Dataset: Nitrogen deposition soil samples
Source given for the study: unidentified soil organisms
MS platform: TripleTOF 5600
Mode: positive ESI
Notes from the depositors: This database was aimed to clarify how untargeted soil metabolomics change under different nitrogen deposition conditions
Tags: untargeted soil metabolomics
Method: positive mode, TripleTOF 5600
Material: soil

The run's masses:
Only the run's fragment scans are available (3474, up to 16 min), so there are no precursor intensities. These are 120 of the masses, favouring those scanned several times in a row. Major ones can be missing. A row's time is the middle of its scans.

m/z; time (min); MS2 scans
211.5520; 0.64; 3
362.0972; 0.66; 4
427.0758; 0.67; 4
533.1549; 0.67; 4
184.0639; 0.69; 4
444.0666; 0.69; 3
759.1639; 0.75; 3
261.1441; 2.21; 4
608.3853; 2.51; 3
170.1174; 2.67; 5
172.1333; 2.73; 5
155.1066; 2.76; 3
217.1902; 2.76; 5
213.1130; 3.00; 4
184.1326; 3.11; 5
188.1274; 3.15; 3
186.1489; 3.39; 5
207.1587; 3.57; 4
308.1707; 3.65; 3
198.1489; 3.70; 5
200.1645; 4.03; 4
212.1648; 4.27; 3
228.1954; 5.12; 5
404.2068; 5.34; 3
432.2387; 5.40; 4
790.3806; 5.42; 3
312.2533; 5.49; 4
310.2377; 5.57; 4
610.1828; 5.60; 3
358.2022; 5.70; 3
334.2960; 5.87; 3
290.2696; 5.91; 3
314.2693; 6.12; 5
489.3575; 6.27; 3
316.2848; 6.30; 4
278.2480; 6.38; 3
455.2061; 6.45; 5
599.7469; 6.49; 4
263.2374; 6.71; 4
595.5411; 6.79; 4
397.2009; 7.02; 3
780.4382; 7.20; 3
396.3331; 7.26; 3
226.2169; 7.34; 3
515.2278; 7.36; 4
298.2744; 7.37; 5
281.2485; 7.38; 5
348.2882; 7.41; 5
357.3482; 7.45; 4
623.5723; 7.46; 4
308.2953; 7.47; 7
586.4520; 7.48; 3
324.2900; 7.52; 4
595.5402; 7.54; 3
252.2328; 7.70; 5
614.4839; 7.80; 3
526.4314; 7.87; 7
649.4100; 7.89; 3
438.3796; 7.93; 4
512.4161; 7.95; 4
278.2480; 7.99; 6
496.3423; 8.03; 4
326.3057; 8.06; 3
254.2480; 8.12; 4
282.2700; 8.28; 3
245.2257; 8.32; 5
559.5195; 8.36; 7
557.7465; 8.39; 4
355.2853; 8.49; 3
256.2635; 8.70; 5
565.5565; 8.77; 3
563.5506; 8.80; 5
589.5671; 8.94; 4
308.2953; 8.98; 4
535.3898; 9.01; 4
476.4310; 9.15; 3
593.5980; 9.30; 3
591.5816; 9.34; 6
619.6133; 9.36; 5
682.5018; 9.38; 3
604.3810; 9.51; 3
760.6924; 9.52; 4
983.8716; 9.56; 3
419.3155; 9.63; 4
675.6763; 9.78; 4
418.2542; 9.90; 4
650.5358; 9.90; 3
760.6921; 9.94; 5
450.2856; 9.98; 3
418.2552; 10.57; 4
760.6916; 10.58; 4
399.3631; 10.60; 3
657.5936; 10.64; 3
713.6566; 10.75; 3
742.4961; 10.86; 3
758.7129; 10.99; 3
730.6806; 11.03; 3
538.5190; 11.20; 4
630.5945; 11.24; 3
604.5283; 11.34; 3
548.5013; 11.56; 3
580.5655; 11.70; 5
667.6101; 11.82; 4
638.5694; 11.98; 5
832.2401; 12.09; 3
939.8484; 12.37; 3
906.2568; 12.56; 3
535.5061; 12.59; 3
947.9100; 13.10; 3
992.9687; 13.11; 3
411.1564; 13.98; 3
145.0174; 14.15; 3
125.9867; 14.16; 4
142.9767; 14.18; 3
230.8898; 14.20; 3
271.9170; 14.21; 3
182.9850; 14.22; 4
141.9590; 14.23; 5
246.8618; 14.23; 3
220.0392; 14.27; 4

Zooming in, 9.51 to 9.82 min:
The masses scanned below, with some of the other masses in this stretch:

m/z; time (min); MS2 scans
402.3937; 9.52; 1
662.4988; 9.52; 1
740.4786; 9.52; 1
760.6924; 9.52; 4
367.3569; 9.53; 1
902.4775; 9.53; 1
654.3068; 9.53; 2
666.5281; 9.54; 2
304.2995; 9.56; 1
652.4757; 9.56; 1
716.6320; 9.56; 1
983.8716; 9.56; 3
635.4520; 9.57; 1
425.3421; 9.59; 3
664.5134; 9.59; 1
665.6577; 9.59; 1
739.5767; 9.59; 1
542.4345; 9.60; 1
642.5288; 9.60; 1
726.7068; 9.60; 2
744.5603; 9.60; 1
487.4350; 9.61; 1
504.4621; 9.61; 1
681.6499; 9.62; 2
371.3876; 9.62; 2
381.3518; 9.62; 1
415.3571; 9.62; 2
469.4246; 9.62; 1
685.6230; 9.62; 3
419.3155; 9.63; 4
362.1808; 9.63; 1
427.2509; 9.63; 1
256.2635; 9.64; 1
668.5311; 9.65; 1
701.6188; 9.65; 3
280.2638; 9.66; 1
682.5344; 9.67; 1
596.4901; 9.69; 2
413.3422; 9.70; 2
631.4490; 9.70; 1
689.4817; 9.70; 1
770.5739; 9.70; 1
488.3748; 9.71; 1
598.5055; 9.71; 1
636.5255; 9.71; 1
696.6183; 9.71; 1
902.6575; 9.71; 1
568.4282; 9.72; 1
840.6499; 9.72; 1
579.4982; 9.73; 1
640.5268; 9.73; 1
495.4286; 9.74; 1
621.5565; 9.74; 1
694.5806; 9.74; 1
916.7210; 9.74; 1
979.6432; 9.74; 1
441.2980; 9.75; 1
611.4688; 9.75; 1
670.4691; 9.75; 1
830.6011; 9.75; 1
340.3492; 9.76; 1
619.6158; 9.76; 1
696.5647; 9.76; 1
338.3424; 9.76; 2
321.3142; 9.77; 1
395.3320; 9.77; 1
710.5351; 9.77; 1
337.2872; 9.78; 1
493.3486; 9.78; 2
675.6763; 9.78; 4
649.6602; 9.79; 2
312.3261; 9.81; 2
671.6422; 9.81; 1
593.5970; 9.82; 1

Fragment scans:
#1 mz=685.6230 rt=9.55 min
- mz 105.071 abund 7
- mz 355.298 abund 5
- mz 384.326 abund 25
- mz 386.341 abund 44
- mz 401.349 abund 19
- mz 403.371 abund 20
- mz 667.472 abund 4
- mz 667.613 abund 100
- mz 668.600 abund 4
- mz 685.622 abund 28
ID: C44H81N2O3+; most likely C44H80N2O3 as [M+H]+. No structure assigned. Confidence 0.87. Likely class: Fatty Acyls.
Assigned peaks:
- 105.071: C8H9+
- 384.326: C26H42NO+
- 386.341: C26H44NO+
- 403.371: C26H47N2O+
- 667.613: C44H79N2O2+ (H2O lost)
- 668.600: C44H78NO3+ (NH3 lost)
- 685.622: precursor
Structure candidates for C44H80N2O3 [M+H]+, most likely first:
- CCCCCCCCCCCCCCCCCC(=O)NCc1cccc(CNC(=O)CCCCCCCCCCC(O)CCCCCC)c1: 16%
- CCCCCCCCCCCCCCCCCC(=O)NCc1cccc(CNC(=O)CCCCCCCCCCCCCCCCCO)c1 (in silico): 3%
- other: 81%

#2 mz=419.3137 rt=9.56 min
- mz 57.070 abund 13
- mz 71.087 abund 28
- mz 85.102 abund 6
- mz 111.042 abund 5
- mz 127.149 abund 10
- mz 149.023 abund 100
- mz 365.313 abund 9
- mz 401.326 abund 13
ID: Low-mass fragments fit 127.149 C9H19+, 85.102 C6H13+, 57.070 C4H9+. Candidate ion formulas, none certain: C24H44NaO4+, score 0.12. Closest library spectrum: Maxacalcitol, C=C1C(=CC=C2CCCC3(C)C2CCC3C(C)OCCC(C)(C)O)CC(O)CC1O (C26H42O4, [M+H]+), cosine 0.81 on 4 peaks; too weak to name it.

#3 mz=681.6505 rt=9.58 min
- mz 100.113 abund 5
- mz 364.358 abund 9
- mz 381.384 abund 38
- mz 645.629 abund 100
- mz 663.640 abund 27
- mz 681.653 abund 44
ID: C42H85N2O4+; most likely C42H84N2O4 as [M+H]+. No structure assigned. Confidence 0.98. Likely class: Fatty Acyls.
Assigned peaks:
- 100.113: C6H14N+
- 364.358: C24H46NO+
- 381.384: C24H49N2O+
- 645.629: C42H81N2O2+ (2 H2O lost)
- 663.640: C42H83N2O3+ (H2O lost)
- 681.653: precursor
Structure candidates for C42H84N2O4 [M+H]+, most likely first:
- CCCCCCC(O)CCCCCCCCCCC(=O)NCCCCCCNC(=O)CCCCCCCCCCC(O)CCCCCC: 46%
- CCCCCCCCC(O)CCCCCCCCC(=O)NCCCCCCNC(=O)CCCCCCCCC(O)CCCCCCCC: 5%
- other: 49%

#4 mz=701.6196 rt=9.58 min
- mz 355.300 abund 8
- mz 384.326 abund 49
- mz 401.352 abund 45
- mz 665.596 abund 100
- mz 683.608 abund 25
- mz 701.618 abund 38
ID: [M+H]+ of C44H80N2O4; a weak lead is CCCCCCC(O)CCCCCCCCCCC(=O)NCc1cccc(CNC(=O)CCCCCCCCCCC(O)CCCCCC)c1 or something close to it. Confidence 0.55. Likely class: Fatty Acyls.
Assigned peaks:
- 355.300: C25H39O+
- 384.326: C26H42NO+
- 401.352: C26H45N2O+
- 665.596: C44H77N2O2+ (2 H2O lost)
- 683.608: C44H79N2O3+ (H2O lost)
- 701.618: precursor

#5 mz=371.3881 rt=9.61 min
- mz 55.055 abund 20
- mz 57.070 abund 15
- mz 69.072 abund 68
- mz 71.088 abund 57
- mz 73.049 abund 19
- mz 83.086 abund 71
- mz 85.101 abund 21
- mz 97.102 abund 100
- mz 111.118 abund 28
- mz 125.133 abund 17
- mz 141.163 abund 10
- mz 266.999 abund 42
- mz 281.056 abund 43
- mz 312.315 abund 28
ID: C24H51O2+; most likely C24H50O2 as [M+H]+. No structure assigned. Confidence 0.94. Likely class: Fatty Acyls.
Assigned peaks:
- 55.055: C4H7+
- 57.070: C4H9+
- 83.086: C6H11+
- 85.101: C6H13+
- 97.102: C7H13+
- 111.118: C8H15+
- 125.133: C9H17+
- 141.163: C10H21+
Structure candidates for C24H50O2 [M+H]+, most likely first:
- 1,24-Tetracosanediol, OCCCCCCCCCCCCCCCCCCCCCCCCO: 9%
- tetracosane-1,14-diol, CCCCCCCCCCC(O)CCCCCCCCCCCCCO: 3%
- other: 88%

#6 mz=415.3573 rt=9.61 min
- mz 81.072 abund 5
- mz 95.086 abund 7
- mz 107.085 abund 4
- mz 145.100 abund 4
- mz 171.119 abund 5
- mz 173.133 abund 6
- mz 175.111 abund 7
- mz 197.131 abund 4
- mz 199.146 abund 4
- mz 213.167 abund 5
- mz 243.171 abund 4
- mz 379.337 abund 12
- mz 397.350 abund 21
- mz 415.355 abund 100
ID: Composition C28H47O2+; not identified further. Confidence 0.99. Likely class: Steroids and steroid derivatives.
Assigned peaks:
- 95.086: C7H11+
- 107.085: C8H11+
- 173.133: C13H17+
- 175.111: C12H15O+
- 197.131: C15H17+
- 379.337: C28H43+ (2 H2O lost)
- 397.350: C28H45O+ (H2O lost)
- 415.355: precursor
Structure candidates for C28H46O2 [M+H]+, most likely first:
- CC(C)CCCC(C)C1CCC2C3C(C=O)C=C4CC(O)CCC4(C)C3CCC12C: 14%
- CC(C)CCCC(C)C1CCC2C3CC=C4CC(O)CC(C=O)C4(C)C3CCC12C: 6%
- CC(C)CCCC(C)C1CCC2C3C(O)CC4=CC(C=O)CCC4(C)C3CCC12C: 4%
- other: 76%

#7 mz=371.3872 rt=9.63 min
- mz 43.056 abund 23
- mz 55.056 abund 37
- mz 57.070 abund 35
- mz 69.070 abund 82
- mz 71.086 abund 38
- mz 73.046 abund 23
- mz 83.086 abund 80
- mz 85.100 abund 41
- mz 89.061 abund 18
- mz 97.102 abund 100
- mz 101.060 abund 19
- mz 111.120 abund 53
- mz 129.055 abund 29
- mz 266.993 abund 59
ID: C24H51O2+; most likely C24H50O2 as [M+H]+. No structure assigned. Confidence 0.90. Likely class: Fatty Acyls. This scan alone may not settle the call.
Assigned peaks:
- 57.070: C4H9+
- 69.070: C5H9+
- 71.086: C5H11+
- 83.086: C6H11+
- 97.102: C7H13+
Structure candidates for C24H50O2 [M+H]+, most likely first:
- 1,24-Tetracosanediol, OCCCCCCCCCCCCCCCCCCCCCCCCO: 8%
- tetracosane-1,14-diol, CCCCCCCCCCC(O)CCCCCCCCCCCCCO: 3%
- other: 89%

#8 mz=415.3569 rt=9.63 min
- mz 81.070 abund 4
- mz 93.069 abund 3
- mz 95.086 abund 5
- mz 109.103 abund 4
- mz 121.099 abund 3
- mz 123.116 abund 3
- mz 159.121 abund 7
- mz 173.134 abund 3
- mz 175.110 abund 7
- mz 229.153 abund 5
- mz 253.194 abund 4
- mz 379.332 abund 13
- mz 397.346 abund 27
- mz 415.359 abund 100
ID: C28H47O2+; most likely C28H46O2 as [M+H]+. No structure assigned. Confidence 0.84. Likely class: Steroids and steroid derivatives.
Assigned peaks:
- 81.070: C6H9+
- 93.069: C7H9+
- 95.086: C7H11+
- 123.116: C9H15+
- 173.134: C13H17+
- 175.110: C12H15O+
- 397.346: C28H45O+ (H2O lost)
- 415.359: precursor
Structure candidates for C28H46O2 [M+H]+, most likely first:
- C=C1C(=CC=C2CCCC3(C)C2CCC3C(C)CCC(C)C(C)C)CC(O)CC1O: 21%
- C=C1C(=CC=C2CCC3(C)C(CCC3C(C)CCC(C)C(C)C)C2)CC(O)CC1O: 16%
- C=C1C(=CC=C2CCCC3(C)C2CCC3C(C)CCCC(C)(C)C)CC(O)CC1O: 4%
- CC(C)C(C)CCC(C)C1CCC2C3CCC4=CC(=O)CC(O)C4(C)C3CCC12C (in silico): 3%
- other: 56%

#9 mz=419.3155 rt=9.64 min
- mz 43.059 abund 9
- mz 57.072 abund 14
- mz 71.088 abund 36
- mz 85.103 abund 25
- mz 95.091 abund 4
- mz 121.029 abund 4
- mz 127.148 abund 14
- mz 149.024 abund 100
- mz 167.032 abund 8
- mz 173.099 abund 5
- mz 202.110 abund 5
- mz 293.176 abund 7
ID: [M+H]+ of C26H42O4; probably Diisononyl phthalate, CC(C)CCCCCCOC(=O)c1ccccc1C(=O)OCCCCCCC(C)C or a near isomer. Confidence 0.71. Likely class: Benzene and substituted derivatives. This scan alone may not settle the call.
Assigned peaks:
- 121.029: C7H5O2+
- 127.148: C9H19+
- 149.024: C8H5O3+
- 293.176: C17H25O4+ (C9H18 lost)

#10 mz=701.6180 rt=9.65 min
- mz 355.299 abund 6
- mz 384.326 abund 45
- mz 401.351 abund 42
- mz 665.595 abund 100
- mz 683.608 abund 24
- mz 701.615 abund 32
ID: [M+H]+ of C44H80N2O4; a weak lead is CCCCCCC(O)CCCCCCCCCCC(=O)NCc1cccc(CNC(=O)CCCCCCCCCCC(O)CCCCCC)c1 or something close to it. Confidence 0.55. Likely class: Fatty Acyls.
Assigned peaks:
- 355.299: C25H39O+
- 384.326: C26H42NO+
- 401.351: C26H45N2O+
- 665.595: C44H77N2O2+ (2 H2O lost)
- 683.608: C44H79N2O3+ (H2O lost)
- 701.615: precursor

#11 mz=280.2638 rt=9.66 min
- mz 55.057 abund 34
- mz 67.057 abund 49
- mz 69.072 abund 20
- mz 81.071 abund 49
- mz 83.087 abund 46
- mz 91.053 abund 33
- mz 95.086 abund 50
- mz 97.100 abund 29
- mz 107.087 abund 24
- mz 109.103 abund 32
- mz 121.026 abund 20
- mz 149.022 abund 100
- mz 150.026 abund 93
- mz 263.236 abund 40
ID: Composition C18H34NO+; not identified further. This scan alone may not settle the call. Much of the strong signal is not assigned to this ion.

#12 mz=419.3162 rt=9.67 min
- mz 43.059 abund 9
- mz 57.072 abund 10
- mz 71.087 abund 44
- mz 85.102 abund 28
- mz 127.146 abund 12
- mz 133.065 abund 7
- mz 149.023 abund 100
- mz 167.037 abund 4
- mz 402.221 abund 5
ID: C26H43O4+; most likely C26H42O4 as [M+H]+. No structure assigned. Confidence 0.81. Likely class: Benzene and substituted derivatives. This scan alone may not settle the call.
Assigned peaks:
- 85.102: C6H13+
- 133.065: C9H9O+
- 149.023: C8H5O3+
Structure candidates for C26H42O4 [M+H]+, most likely first:
- Diisononyl phthalate, CC(C)CCCCCCOC(=O)c1ccccc1C(=O)OCCCCCCC(C)C: 23%
- Bis(3,5,5-trimethylhexyl) phthalate, CC(CCOC(=O)c1ccccc1C(=O)OCCC(C)CC(C)(C)C)CC(C)(C)C: 7%
- Octyl decyl phthalate, CCCCCCCCCCOC(=O)c1ccccc1C(=O)OCCCCCCCC: 3%
- other: 67%

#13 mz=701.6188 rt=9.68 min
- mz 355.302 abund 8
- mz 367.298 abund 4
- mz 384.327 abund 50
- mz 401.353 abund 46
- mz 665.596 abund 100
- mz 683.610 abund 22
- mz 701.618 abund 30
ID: [M+H]+ of C44H80N2O4; a weak lead is CCCCCCC(O)CCCCCCCCCCC(=O)NCc1cccc(CNC(=O)CCCCCCCCCCC(O)CCCCCC)c1 or something close to it. Confidence 0.55. Likely class: Fatty Acyls.
Assigned peaks:
- 355.302: C25H39O+
- 384.327: C26H42NO+
- 401.353: C26H45N2O+
- 665.596: C44H77N2O2+ (2 H2O lost)
- 683.610: C44H79N2O3+ (H2O lost)
- 701.618: precursor

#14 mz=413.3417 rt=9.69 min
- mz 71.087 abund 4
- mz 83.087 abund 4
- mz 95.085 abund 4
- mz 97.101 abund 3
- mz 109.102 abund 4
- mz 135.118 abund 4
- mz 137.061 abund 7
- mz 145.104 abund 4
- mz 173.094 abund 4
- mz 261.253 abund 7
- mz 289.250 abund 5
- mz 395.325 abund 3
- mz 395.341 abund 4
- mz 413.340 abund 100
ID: Tentative composition C28H45O2+.

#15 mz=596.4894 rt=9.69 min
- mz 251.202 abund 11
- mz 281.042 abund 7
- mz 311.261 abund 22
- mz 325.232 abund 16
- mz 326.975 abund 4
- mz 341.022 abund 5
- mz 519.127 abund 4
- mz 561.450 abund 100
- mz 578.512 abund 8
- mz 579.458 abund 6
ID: Composition C35H66NO6+; not identified further. Confidence 1.00. Likely class: Glycerolipids.
Assigned peaks:
- 251.202: C16H27O2+
- 311.261: C22H33N+•
- 561.450: C35H61O5+ (H2O + NH3 lost)
- 579.458: C35H63O6+ (NH3 lost)

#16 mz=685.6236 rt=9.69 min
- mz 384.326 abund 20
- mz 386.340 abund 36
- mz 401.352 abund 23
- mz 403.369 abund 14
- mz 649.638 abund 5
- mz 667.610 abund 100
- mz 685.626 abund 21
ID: C44H81N2O3+; most likely C44H80N2O3 as [M+H]+. No structure assigned. Confidence 0.88. Likely class: Fatty Acyls.
Assigned peaks:
- 384.326: C26H42NO+
- 386.340: C26H44NO+
- 401.352: C26H45N2O+
- 403.369: C26H47N2O+
- 667.610: C44H79N2O2+ (H2O lost)
- 685.626: precursor
Structure candidates for C44H80N2O3 [M+H]+, most likely first:
- CCCCCCCCCCCCCCCCCC(=O)NCc1cccc(CNC(=O)CCCCCCCCCCC(O)CCCCCC)c1: 16%
- CCCCCCCCCCCCCCCCCC(=O)NCc1cccc(CNC(=O)CCCCCCCCCCCCCCCCCO)c1 (in silico): 3%
- other: 81%

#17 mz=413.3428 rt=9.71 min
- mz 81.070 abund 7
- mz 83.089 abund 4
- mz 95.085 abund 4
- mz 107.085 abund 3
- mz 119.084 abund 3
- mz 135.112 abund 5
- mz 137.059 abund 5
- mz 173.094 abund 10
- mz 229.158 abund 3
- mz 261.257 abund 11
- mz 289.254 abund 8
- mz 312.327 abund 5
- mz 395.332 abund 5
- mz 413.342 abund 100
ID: Tentative composition C28H45O2+. Confidence 0.86. Likely class: Steroids and steroid derivatives.
Assigned peaks:
- 81.070: C6H9+
- 95.085: C7H11+
- 107.085: C8H11+
- 119.084: C9H11+
- 137.059: C8H9O2+
- 229.158: C16H21O+ (C12H24O lost)
- 261.257: C19H33+ (C9H12O2 lost)
- 289.254: C20H33O+ (C8H12O lost)
- 395.332: C28H43O+ (H2O lost)
- 413.342: precursor
Structure candidates for C28H44O2 [M+H]+, most likely first:
- 1alpha-hydroxyvitamin D2, C=C1C(=CC=C2CCCC3(C)C2CCC3C(C)C=CC(C)C(C)C)CC(O)CC1O: 25%
- CC(CCC(C)(O)C(C)C)C1CCC2C3C=CC4=CC(O)=CCC4(C)C3CCC12C: 8%
- CC(CCC(C)(O)C(C)C)C1CCC2C3CC=C4C=C(O)C=CC4(C)C3CCC12C: 8%
- C=C(CCC(C)C1CCC2C3=C(CCC21C)C1(C)CCC(=O)CC1CC3O)C(C)C: 5%
- other: 54%

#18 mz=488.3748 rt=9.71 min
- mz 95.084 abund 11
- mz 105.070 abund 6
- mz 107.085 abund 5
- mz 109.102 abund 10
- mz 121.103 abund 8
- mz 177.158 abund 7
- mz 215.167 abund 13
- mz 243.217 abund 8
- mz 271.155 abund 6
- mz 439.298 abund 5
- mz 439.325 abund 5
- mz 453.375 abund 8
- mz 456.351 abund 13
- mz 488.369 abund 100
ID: Tentative composition C28H51NNaO4+. This ion alone may not settle the call.

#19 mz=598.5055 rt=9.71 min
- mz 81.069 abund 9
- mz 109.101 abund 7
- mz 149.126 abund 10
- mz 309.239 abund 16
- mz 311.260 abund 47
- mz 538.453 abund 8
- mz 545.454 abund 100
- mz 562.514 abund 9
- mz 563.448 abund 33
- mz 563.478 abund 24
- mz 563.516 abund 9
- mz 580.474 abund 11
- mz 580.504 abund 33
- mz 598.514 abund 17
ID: C35H68NO6+; most likely C35H64O6 as [M+NH4]+. No structure assigned. This scan alone may not settle the call. Confidence 0.78.
Assigned peaks:
- 81.069: C6H9+
- 109.101: C8H13+
- 311.260: C19H35O3+
- 545.454: C35H61O4+ (2 H2O + NH3 lost)
- 580.474: C35H64O6+•
Structure candidates for C35H64O6 [M+NH4]+, most likely first:
- Giganin, CCCCCCCCCCCCCCC(O)C(O)CCC=CCCC(O)CCCCCC(O)CC1=CC(C)OC1=O: 10%
- CCCCCCCCCCCCC(O)C1CCC(C(O)CCCCCCCCCCC2CC(CC(C)=O)C(=O)O2)O1: 7%
- Murisolin, CCCCCCCCCCCCC(O)C1CCC(C(O)CCCCCCCCCCC(O)CC2=CC(C)OC2=O)O1: 6%
- Corossoline, CCCCCCCCCCCCC(O)C1CCC(C(O)CCCCC(O)CCCCCCCC2=CC(C)OC2=O)O1: 4%
- CCCCCCCCCCCCCCC(O)C1CC(O)C(CCCCCCCCCC(O)CC2=CC(C)OC2=O)O1: 4%
- other: 69%

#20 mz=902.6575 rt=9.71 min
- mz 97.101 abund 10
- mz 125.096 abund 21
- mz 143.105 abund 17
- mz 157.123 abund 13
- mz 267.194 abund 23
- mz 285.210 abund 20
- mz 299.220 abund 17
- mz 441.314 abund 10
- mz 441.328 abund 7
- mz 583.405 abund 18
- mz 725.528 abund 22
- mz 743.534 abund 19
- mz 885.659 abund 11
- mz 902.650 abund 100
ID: Tentative composition C49H92NO13+. Confidence 0.53.
Assigned peaks:
- 97.101: C7H13+
- 125.096: C8H13O+
- 157.123: C9H17O2+
- 267.194: C16H27O3+
- 285.210: C19H27NO+•
- 299.220: C17H31O4+
- 441.314: C32H41O+
- 583.405: C29H59O11+
- 743.534: C41H75O11+ (C8H17NO2 lost)
- 885.659: C49H91NO12+•
- 902.650: precursor

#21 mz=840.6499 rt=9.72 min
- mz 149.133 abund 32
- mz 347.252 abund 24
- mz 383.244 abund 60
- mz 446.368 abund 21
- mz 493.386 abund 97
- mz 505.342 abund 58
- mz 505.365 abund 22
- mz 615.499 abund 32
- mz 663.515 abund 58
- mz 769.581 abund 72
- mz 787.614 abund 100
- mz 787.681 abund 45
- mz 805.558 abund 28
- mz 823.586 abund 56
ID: Tentative composition C48H91NO8P+. Confidence 0.58.
Assigned peaks:
- 149.133: C11H17+
- 493.386: C30H53O5+
- 505.365: C27H54O6P+
- 615.499: C39H67O5+

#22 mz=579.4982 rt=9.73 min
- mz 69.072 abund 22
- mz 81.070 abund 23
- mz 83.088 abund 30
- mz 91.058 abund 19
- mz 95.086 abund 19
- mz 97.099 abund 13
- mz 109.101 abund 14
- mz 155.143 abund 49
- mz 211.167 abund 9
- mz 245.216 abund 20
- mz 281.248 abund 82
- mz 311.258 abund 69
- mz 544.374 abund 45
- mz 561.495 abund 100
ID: C36H67O5+; most likely C36H66O5 as [M+H]+. No structure assigned. Confidence 0.74.
Assigned peaks:
- 81.070: C6H9+
- 95.086: C7H11+
- 109.101: C8H13+
- 155.143: C10H19O+
- 281.248: C18H33O2+
- 311.258: C19H35O3+

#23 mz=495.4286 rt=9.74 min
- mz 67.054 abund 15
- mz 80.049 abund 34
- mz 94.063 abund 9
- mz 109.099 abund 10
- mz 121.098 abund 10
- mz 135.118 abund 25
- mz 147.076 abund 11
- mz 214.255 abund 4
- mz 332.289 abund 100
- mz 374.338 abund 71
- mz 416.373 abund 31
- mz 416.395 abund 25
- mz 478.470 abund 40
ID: Low-mass fragments fit 147.076 C5H11N2O3+, 80.049 C5H6N+, 67.054 C5H7+. Formula: undetermined. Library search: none.

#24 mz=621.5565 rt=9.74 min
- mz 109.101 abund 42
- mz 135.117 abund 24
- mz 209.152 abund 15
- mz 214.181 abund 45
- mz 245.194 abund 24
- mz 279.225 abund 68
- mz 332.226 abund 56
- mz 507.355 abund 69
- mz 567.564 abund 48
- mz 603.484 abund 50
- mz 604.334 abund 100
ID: Low-mass fragments fit 135.117 C10H15+, 109.101 C8H13+. Formula: undetermined. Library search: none.

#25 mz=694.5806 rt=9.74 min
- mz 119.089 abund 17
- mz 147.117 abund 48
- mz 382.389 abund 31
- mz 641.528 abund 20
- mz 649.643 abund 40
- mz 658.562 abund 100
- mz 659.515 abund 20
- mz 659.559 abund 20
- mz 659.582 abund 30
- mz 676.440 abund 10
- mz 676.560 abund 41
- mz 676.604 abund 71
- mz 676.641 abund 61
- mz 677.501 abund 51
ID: Losses from the precursor: 2 H2O to 658.562. Low-mass fragments fit 147.117 C11H15+. Formula: undetermined. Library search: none.

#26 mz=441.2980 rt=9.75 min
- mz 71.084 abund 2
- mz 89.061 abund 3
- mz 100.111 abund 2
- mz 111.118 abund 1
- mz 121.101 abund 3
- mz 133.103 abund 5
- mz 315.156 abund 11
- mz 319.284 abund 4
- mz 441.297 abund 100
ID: [M+Na]+ of C26H42O4; a weak lead is Diisononyl phthalate, CC(C)CCCCCCOC(=O)c1ccccc1C(=O)OCCCCCCC(C)C or something close to it. Confidence 0.52. Likely class: Benzene and substituted derivatives.
Assigned peaks:
- 111.118: C8H15+
- 121.101: C9H13+
- 315.156: C17H24NaO4+ (C9H18 lost)
- 319.284: C18H39O4+ (C8H3Na lost)
- 441.297: precursor

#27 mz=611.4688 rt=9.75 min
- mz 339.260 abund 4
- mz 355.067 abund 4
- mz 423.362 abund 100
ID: Tentative composition C39H63O5+. Confidence 0.70.
Assigned peaks:
- 423.362: C30H47O+ (C9H16O4 lost)

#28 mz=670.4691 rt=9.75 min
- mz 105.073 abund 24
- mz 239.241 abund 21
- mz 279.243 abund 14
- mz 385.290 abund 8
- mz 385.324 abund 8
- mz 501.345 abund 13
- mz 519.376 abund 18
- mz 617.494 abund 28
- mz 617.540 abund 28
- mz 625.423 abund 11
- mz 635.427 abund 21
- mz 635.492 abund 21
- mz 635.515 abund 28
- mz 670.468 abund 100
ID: Formula: undetermined. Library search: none.

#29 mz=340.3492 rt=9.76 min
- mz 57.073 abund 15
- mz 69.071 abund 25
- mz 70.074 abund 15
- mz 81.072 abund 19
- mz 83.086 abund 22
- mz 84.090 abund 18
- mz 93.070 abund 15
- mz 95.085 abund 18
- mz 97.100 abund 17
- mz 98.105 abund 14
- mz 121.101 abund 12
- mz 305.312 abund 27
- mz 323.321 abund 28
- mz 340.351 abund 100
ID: Tentative composition C22H44NO+. What was isolated is the M+2 isotope of that ion.

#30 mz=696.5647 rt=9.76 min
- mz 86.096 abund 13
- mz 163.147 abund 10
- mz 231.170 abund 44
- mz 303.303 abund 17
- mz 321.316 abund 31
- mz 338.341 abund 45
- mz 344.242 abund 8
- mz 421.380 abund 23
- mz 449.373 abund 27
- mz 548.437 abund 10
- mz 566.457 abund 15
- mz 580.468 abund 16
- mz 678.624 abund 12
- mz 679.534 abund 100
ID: C38H74N5O6+; most likely C38H70N4O6 as [M+NH4]+. No structure assigned. Confidence 0.80.
Assigned peaks:
- 86.096: C5H12N+
- 163.147: C12H19+
- 231.170: C11H23N2O3+
- 321.316: C22H41O+
- 338.341: C22H44NO+
- 421.380: C26H49N2O2+
- 548.437: C27H58N5O6+ (C11H16 lost)
- 580.468: C33H62N3O5+ (C5H12N2O lost)
- 679.534: C38H71N4O6+ (NH3 lost)

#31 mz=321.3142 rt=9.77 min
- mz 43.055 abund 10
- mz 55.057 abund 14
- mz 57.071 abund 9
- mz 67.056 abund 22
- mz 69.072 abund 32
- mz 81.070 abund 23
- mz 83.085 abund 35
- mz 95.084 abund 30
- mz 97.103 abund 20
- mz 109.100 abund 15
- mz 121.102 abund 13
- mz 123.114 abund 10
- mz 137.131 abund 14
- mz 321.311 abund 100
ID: Low-mass fragments fit 121.102 C9H13+, 83.085 C6H11+, 81.070 C6H9+, 57.071 C4H9+, 43.055 C3H7+. Formula: undetermined. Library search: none.

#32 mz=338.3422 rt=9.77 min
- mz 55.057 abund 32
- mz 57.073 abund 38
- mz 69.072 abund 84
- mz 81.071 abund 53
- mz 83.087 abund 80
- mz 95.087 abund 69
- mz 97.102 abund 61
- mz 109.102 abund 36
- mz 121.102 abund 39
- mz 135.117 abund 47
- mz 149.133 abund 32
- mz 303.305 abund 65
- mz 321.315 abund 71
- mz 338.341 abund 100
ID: Composition C22H44NO+; not identified further. Confidence 1.00. Likely class: Fatty Acyls.
Assigned peaks:
- 95.087: C7H11+
- 97.102: C7H13+
- 109.102: C8H13+
- 121.102: C9H13+
- 135.117: C10H15+
- 149.133: C11H17+
- 303.305: C22H39+ (H2O + NH3 lost)
- 321.315: C22H41O+ (NH3 lost)
- 338.341: precursor

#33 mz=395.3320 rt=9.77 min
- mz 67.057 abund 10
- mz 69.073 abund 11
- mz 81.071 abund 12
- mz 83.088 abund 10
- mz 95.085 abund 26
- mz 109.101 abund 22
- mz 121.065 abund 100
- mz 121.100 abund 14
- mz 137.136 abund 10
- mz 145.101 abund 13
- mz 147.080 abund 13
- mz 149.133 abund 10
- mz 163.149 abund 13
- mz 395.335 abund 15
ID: C28H43O+; most likely C28H42O as [M+H]+. No structure assigned. Confidence 0.74. Likely class: Steroids and steroid derivatives.
Assigned peaks:
- 81.071: C6H9+
- 95.085: C7H11+
- 109.101: C8H13+
- 121.065: C8H9O+
- 121.100: C9H13+
- 145.101: C11H13+
- 147.080: C10H11O+
- 149.133: C11H17+
- 163.149: C12H19+
- 395.335: precursor
Structure candidates for C28H42O [M+H]+, most likely first:
- 24-methylenecholesta-1,4-dien-3-one, C=C(CCC(C)C1CCC2C3CCC4=CC(=O)C=CC4(C)C3CCC12C)C(C)C: 18%
- other: 82%

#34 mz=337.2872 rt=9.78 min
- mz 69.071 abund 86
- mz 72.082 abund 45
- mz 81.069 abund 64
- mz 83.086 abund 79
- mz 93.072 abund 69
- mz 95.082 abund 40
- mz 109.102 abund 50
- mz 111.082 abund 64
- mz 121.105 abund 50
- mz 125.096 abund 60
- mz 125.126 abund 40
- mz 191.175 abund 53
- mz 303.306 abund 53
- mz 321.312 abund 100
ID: Low-mass fragments fit 109.102 C8H13+, 83.086 C6H11+, 72.082 C4H10N+. Formula: undetermined. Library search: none.

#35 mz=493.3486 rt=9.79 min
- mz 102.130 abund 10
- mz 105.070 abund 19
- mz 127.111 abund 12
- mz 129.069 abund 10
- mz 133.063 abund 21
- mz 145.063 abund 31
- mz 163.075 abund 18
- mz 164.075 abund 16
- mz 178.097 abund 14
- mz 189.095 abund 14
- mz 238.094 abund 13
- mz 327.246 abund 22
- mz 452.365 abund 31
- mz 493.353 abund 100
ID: Tentative composition C27H50NaO6+. This scan alone may not settle the call. Confidence 0.69.
Assigned peaks:
- 105.070: C8H9+
- 127.111: C8H15O+
- 129.069: C10H9+
- 133.063: C7H10NaO+
- 145.063: C8H10NaO+
- 163.075: C10H11O2+
- 493.353: precursor

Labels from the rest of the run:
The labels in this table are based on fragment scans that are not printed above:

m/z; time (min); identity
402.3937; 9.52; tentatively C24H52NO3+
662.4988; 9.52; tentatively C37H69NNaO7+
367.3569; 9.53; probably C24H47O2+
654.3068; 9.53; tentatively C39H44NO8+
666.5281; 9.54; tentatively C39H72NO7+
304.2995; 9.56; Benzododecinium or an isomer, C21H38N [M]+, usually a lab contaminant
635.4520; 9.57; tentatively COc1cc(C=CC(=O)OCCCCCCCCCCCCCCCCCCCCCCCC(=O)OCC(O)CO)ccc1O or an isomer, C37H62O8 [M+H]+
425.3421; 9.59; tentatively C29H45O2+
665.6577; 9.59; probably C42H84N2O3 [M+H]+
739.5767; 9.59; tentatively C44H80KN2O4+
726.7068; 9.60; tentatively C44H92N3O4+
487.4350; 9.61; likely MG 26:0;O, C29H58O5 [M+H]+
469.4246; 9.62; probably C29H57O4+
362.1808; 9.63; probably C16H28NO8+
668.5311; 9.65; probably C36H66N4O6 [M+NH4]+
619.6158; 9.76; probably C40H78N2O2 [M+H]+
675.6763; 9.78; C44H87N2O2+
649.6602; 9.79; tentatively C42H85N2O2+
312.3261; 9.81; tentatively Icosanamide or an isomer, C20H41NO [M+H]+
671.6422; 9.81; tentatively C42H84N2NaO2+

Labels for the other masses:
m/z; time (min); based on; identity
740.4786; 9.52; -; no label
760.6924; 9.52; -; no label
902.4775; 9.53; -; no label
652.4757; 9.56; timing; probably [M+NH4]+ of the molecule that gives 635.4520 (C37H62O8)
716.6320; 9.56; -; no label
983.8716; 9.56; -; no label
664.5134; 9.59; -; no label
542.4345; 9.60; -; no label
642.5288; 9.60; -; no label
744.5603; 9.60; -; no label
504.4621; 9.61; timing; probably [M+NH4]+ of the molecule that gives 487.4350 (likely MG 26:0;O)
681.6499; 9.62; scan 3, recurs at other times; probably C42H84N2O4 [M+H]+ (perhaps background, or a peak's tail)
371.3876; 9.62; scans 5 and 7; probably C24H50O2 [M+H]+
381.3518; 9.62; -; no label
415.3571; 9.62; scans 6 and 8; probably C28H46O2 [M+H]+
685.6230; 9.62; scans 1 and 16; probably C44H80N2O3 [M+H]+
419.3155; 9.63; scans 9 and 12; likely Diisononyl phthalate or an isomer, C26H42O4 [M+H]+, usually a lab contaminant
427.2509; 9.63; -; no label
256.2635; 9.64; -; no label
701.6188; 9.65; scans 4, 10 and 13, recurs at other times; tentatively CCCCCCC(O)CCCCCCCCCCC(=O)NCc1cccc(CNC(=O)CCCCCCCCCCC(O)CCCCCC)c1 or an isomer, C44H80N2O4 [M+H]+, usually a lab contaminant (perhaps background, or a peak's tail)
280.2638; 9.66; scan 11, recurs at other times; probably C18H34NO+ (the spectrum may be mixed) (perhaps background, or a peak's tail)
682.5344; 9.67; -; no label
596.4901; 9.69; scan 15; C35H66NO6+
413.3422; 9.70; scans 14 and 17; tentatively C28H45O2+
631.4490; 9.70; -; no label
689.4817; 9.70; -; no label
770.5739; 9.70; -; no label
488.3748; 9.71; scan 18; tentatively C28H51NNaO4+
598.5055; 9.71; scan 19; probably C35H64O6 [M+NH4]+
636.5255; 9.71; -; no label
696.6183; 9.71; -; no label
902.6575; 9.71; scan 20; tentatively C49H92NO13+
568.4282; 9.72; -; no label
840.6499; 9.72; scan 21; tentatively C48H91NO8P+
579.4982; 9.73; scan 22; probably C36H66O5 [M+H]+
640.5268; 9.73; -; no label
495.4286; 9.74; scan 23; no label
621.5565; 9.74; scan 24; no label
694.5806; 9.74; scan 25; no label
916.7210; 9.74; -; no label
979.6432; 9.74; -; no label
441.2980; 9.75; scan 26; tentatively Diisononyl phthalate or an isomer, C26H42O4 [M+Na]+, usually a lab contaminant
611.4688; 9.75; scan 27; tentatively C39H63O5+
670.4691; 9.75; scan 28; no label
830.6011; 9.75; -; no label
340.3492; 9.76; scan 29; perhaps an isotope peak of C22H44NO+
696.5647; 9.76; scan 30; probably C38H70N4O6 [M+NH4]+
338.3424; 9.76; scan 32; C22H44NO+
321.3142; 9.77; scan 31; no label
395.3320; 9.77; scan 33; probably C28H42O [M+H]+
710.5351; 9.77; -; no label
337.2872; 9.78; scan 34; no label
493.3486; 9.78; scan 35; tentatively C27H50NaO6+
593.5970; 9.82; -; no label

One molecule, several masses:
- At 9.57 min, 2 masses probably come from one molecule, tentatively COc1cc(C=CC(=O)OCCCCCCCCCCCCCCCCCCCCCCCC(=O)OCC(O)CO)ccc1O or an isomer (C37H62O8): 635.4520 [M+H]+ and 652.4757 [M+NH4]+.
- At 9.61 min, 2 masses probably come from one molecule, likely MG 26:0;O (C29H58O5): 487.4350 [M+H]+ and 504.4621 [M+NH4]+.